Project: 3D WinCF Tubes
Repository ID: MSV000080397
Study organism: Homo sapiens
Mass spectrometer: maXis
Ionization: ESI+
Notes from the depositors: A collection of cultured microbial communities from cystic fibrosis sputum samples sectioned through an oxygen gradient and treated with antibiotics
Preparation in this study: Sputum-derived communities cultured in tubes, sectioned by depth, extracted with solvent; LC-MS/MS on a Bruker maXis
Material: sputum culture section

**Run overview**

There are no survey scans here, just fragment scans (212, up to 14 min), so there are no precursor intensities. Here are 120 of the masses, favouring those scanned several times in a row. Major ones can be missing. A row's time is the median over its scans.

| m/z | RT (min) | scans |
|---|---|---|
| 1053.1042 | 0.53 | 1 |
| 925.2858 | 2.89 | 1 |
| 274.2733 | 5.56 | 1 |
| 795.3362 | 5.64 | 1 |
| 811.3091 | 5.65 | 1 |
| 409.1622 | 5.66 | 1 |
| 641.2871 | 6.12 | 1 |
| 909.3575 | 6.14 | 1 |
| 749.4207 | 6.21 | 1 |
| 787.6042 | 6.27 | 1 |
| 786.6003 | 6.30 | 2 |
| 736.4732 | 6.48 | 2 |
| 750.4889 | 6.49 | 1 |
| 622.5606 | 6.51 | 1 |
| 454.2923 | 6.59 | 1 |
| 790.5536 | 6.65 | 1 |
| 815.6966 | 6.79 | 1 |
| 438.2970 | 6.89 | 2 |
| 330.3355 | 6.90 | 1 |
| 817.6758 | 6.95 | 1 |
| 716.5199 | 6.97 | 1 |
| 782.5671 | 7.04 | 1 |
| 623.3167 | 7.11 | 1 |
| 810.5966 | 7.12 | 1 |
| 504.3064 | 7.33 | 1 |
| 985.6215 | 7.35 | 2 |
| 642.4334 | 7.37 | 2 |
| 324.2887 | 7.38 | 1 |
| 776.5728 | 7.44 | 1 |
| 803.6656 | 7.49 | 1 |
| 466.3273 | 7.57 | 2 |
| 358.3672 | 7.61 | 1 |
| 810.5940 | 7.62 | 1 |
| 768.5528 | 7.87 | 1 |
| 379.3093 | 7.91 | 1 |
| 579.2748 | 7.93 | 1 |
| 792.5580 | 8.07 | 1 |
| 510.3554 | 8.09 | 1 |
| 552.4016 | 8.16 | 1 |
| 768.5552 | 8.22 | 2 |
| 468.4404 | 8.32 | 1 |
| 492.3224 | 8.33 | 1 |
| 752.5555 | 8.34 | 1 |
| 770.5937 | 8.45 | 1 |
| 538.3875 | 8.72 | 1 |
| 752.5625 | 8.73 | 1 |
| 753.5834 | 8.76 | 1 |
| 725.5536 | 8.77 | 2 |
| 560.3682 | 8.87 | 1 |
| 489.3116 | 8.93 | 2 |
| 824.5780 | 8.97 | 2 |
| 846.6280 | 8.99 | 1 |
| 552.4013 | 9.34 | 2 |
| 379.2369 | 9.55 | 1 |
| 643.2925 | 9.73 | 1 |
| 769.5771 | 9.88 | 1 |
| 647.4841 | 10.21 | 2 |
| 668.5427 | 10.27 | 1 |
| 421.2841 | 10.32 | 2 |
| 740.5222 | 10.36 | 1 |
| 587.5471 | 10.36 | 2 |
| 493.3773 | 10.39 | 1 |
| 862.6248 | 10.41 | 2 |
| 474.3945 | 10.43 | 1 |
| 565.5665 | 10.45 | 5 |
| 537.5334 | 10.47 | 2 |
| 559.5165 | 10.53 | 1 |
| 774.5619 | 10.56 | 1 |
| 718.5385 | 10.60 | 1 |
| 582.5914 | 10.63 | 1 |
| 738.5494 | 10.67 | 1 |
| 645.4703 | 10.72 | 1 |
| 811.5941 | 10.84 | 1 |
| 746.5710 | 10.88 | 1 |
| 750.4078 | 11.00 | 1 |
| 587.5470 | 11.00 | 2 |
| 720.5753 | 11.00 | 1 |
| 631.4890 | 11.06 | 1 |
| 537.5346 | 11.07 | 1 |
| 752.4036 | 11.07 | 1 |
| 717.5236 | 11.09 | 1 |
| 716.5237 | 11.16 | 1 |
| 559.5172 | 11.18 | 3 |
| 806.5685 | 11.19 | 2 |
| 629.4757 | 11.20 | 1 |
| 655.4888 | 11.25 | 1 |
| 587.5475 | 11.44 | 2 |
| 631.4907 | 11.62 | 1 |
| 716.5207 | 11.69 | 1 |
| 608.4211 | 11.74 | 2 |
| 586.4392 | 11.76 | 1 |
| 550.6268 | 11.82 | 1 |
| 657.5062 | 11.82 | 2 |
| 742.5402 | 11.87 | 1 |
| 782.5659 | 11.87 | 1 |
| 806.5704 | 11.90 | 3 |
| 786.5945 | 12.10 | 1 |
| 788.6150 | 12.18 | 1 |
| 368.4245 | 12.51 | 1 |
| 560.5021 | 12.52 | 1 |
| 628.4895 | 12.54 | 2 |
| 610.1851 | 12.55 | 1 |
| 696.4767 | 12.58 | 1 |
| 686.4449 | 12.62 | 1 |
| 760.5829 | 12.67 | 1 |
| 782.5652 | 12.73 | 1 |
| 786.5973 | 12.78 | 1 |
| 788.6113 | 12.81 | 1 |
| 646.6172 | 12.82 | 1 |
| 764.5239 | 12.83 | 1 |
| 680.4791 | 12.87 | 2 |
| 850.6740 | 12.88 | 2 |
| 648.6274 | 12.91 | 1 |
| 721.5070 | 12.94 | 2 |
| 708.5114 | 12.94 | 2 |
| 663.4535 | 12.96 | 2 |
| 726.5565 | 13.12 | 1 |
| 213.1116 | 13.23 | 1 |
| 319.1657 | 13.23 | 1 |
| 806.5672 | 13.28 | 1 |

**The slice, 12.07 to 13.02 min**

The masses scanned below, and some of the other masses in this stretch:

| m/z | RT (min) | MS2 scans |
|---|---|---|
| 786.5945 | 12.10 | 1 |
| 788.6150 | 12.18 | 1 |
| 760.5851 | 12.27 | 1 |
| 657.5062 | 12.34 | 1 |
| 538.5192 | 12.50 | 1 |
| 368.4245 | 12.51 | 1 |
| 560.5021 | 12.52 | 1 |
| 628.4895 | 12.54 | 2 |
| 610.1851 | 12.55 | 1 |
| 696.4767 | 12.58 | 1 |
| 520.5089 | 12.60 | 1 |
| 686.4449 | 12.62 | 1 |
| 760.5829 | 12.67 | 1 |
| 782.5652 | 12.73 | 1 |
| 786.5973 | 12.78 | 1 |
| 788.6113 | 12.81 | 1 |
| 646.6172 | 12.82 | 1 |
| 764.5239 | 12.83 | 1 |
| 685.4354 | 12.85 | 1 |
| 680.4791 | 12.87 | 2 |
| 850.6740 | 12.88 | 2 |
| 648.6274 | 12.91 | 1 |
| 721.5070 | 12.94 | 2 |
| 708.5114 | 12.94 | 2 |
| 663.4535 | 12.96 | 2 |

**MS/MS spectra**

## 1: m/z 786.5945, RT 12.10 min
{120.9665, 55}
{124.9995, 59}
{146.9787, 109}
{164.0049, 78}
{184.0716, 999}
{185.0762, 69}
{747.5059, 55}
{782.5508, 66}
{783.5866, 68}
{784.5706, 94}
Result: Ion formula probably C44H85NO8P+. Estimated probability 0.61. Class: Glycerophospholipids.
Assigned peaks:
  124.9995 = C2H6O4P+

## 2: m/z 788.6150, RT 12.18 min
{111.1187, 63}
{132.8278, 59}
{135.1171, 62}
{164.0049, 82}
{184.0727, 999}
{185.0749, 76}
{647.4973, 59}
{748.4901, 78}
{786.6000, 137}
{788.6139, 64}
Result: phosphatidylcholine; PC 36:1; C44H86NO8P; [M+H]+.
Assigned peaks:
  788.6139 = C44H87NO8P+ (precursor)
  647.4973 = C36H72O7P+
  135.1171 = C10H15+

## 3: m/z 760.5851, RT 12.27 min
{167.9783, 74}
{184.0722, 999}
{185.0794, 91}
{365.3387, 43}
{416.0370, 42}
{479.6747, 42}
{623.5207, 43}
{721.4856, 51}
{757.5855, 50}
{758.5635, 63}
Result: phosphatidylcholine; PC 34:1; C42H82NO8P; [M+H]+.
Assigned peaks:
  365.3387 = C24H45O2+
  185.0794 = C9H13O4+

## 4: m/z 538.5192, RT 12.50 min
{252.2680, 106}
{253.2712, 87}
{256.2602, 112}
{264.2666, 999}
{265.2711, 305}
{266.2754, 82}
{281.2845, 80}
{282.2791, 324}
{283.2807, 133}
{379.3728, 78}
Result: ceramide; Cer 18:1;O2/16:0; C34H67NO3; [M+H]+.
Assigned peaks:
  282.2791 = C18H36NO+
  281.2845 = C19H37O+
  264.2666 = C18H34N+
  252.2680 = C17H34N+

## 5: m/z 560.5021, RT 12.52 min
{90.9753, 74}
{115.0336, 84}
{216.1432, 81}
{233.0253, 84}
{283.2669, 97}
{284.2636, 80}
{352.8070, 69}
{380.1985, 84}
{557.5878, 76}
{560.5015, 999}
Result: Appears at about the same time as scan 4, and the two masses fit one molecule, C34H67NO3, as [M+H]+ there and [M+Na]+ here. The ion is then C34H67NNaO3+.

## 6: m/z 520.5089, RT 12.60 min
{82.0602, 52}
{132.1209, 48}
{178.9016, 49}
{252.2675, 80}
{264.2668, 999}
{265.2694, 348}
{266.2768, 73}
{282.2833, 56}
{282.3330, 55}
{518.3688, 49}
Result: Level 3: Cer 18:1;O2/16:0 | C34H67NO3 | [M+H-H2O]+.
Assigned peaks:
  264.2668 = C18H34N+
  252.2675 = C17H34N+

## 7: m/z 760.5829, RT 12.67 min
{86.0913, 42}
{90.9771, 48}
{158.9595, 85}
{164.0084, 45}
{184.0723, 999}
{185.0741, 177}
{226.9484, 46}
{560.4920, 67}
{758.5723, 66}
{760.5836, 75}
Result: Lipid: PC 34:1 (C42H82NO8P, [M+H]+).

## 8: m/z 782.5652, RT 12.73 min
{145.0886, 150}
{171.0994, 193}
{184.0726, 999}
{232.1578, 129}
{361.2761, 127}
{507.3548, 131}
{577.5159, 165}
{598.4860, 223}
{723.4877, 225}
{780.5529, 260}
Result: Appears at about the same time as scan 7, and together they fit one molecule, C42H82NO8P, as [M+H]+ there and [M+Na]+ here. That would make the ion C42H82NNaO8P+.
Assigned peaks:
  723.4877 = C39H73NaO8P+
  507.3548 = C28H53NaO4P+
  171.0994 = C7H16NaO3+

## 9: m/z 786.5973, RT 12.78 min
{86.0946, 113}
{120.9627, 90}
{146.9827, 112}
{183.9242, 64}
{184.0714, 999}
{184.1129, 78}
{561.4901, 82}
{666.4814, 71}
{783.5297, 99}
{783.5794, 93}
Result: Composition C44H85NO8P+; not identified further. Estimated probability 0.98.
Assigned peaks:
  561.4901 = C36H65O4+
  184.1129 = C13H14N+
  146.9827 = C4H4O4P+

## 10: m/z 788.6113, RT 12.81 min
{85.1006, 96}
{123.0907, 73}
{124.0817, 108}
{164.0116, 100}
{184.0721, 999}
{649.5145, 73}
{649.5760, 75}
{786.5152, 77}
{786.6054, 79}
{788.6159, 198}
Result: Tentatively the lipid PC 36:1 (C44H86NO8P, [M+H]+). Estimated probability 0.61.
Assigned peaks:
  788.6159 = C44H87NO8P+ (precursor)
  649.5760 = C41H77O5+
  649.5145 = C36H74O7P+
  85.1006 = C6H13+

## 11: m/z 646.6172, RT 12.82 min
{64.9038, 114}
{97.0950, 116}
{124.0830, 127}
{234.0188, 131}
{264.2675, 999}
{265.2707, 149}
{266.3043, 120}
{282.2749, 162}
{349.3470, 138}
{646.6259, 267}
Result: Candidate ion formulas, none certain: C42H80NO3+ 0.12.

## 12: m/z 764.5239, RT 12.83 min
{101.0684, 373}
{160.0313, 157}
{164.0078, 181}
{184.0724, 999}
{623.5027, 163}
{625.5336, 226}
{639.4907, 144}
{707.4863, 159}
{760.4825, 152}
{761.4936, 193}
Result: Ion formula probably C43H75NO8P+. Estimated probability 0.75. Class: Glycerophospholipids.
Assigned peaks:
  623.5027 = C41H67O4+

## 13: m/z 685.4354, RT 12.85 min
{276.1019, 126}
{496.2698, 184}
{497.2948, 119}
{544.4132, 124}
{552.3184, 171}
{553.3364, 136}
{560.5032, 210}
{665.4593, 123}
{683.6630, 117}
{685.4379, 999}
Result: Composition C42H63NaO4P+; not identified further. This ion alone may not settle the call.

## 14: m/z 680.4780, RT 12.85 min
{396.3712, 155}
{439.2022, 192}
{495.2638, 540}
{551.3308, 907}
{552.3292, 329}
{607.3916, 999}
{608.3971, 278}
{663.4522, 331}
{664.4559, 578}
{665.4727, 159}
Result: Tentatively Tris(2,4-di-tert-butylphenyl)phosphate, CC(C)(C)c1ccc(OP(=O)(Oc2ccc(C(C)(C)C)cc2C(C)(C)C)Oc2ccc(C(C)(C)C)cc2C(C)(C)C)c(C(C)(C)C)c1 or a related isomer (C42H63O4P, [M+NH4]+). Estimated probability 0.58.
Assigned peaks:
  663.4522 = C42H64O4P+
  607.3916 = C38H56O4P+
  551.3308 = C34H48O4P+
  495.2638 = C30H40O4P+
  439.2022 = C26H32O4P+
Candidates for C42H63O4P [M+NH4]+, with the chance of each:
  Tris(2,4-di-tert-butylphenyl)phosphate, CC(C)(C)c1ccc(OP(=O)(Oc2ccc(C(C)(C)C)cc2C(C)(C)C)Oc2ccc(C(C)(C)C)cc2C(C)(C)C)c(C(C)(C)C)c1 43%
  none of these 57%

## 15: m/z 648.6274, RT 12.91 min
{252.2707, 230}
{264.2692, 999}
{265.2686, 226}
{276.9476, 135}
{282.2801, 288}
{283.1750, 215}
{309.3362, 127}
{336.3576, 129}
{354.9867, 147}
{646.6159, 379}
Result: Level 3: Cer 18:1;O2/24:1 | C42H81NO3 | [M+H]+.
Assigned peaks:
  282.2801 = C18H36NO+
  264.2692 = C18H34N+

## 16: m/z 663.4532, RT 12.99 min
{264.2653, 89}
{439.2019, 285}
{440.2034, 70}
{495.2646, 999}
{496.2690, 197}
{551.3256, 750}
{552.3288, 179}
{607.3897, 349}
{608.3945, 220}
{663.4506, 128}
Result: [M+H]+, C42H63O4P, CC(C)(C)c1ccc(OP(=O)(Oc2ccc(C(C)(C)C)cc2C(C)(C)C)Oc2ccc(C(C)(C)C)cc2C(C)(C)C)c(C(C)(C)C)c1, Tris(2,4-di-tert-butylphenyl)phosphate [level 2].
Assigned peaks:
  663.4506 = C42H64O4P+ (precursor)
  607.3897 = C38H56O4P+
  551.3256 = C34H48O4P+
  495.2646 = C30H40O4P+
  439.2019 = C26H32O4P+

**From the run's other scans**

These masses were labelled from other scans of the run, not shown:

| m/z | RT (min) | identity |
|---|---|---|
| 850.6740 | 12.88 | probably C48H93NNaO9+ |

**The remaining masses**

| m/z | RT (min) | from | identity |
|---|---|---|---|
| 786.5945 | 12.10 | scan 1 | tentatively C44H85NO8P+ |
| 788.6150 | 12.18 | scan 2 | PC 36:1, C44H86NO8P [M+H]+ |
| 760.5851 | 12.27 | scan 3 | PC 34:1, C42H82NO8P [M+H]+ |
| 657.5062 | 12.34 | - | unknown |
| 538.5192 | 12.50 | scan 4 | Cer 18:1;O2/16:0, C34H67NO3 [M+H]+ |
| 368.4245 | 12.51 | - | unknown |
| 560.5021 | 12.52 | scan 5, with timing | probably [M+Na]+ of the molecule that gives 538.5192 (Cer 18:1;O2/16:0) |
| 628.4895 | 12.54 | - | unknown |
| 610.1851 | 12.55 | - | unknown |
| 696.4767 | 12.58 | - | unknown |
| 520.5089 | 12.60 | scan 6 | Cer 18:1;O2/16:0, C34H67NO3 [M+H-H2O]+ |
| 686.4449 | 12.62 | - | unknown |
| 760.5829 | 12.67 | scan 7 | PC 34:1, C42H82NO8P [M+H]+ |
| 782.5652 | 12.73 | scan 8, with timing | probably [M+Na]+ of the molecule that gives 760.5829 (PC 34:1) |
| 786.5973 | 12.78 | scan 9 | C44H85NO8P+ |
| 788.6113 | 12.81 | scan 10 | tentatively PC 36:1, C44H86NO8P [M+H]+ |
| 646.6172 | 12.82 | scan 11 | unknown |
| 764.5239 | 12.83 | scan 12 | tentatively C43H75NO8P+ |
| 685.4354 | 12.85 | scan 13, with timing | probably [M+Na]+ of the molecule that gives 680.4791 (tentatively Tris(2,4-di-tert-butylphenyl)phosphate or an isomer), usually a lab contaminant |
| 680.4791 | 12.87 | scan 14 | tentatively Tris(2,4-di-tert-butylphenyl)phosphate or an isomer, C42H63O4P [M+NH4]+, usually a lab contaminant |
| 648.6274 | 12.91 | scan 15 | Cer 18:1;O2/24:1, C42H81NO3 [M+H]+ |
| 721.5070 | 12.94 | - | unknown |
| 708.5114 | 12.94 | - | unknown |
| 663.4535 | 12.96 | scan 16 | putatively Tris(2,4-di-tert-butylphenyl)phosphate, C42H63O4P [M+H]+, usually a lab contaminant |

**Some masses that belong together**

- At 12.50 min, 2 masses probably come from one molecule, Cer 18:1;O2/16:0 (C34H67NO3): 538.5192 [M+H]+ and 560.5021 [M+Na]+.
- At 12.67 min, 2 masses probably come from one molecule, PC 34:1 (C42H82NO8P): 760.5829 [M+H]+ and 782.5652 [M+Na]+.
- At 12.87 min, 2 masses probably come from one molecule, tentatively Tris(2,4-di-tert-butylphenyl)phosphate or an isomer (C42H63O4P), usually a lab contaminant: 680.4791 [M+NH4]+ and 685.4354 [M+Na]+.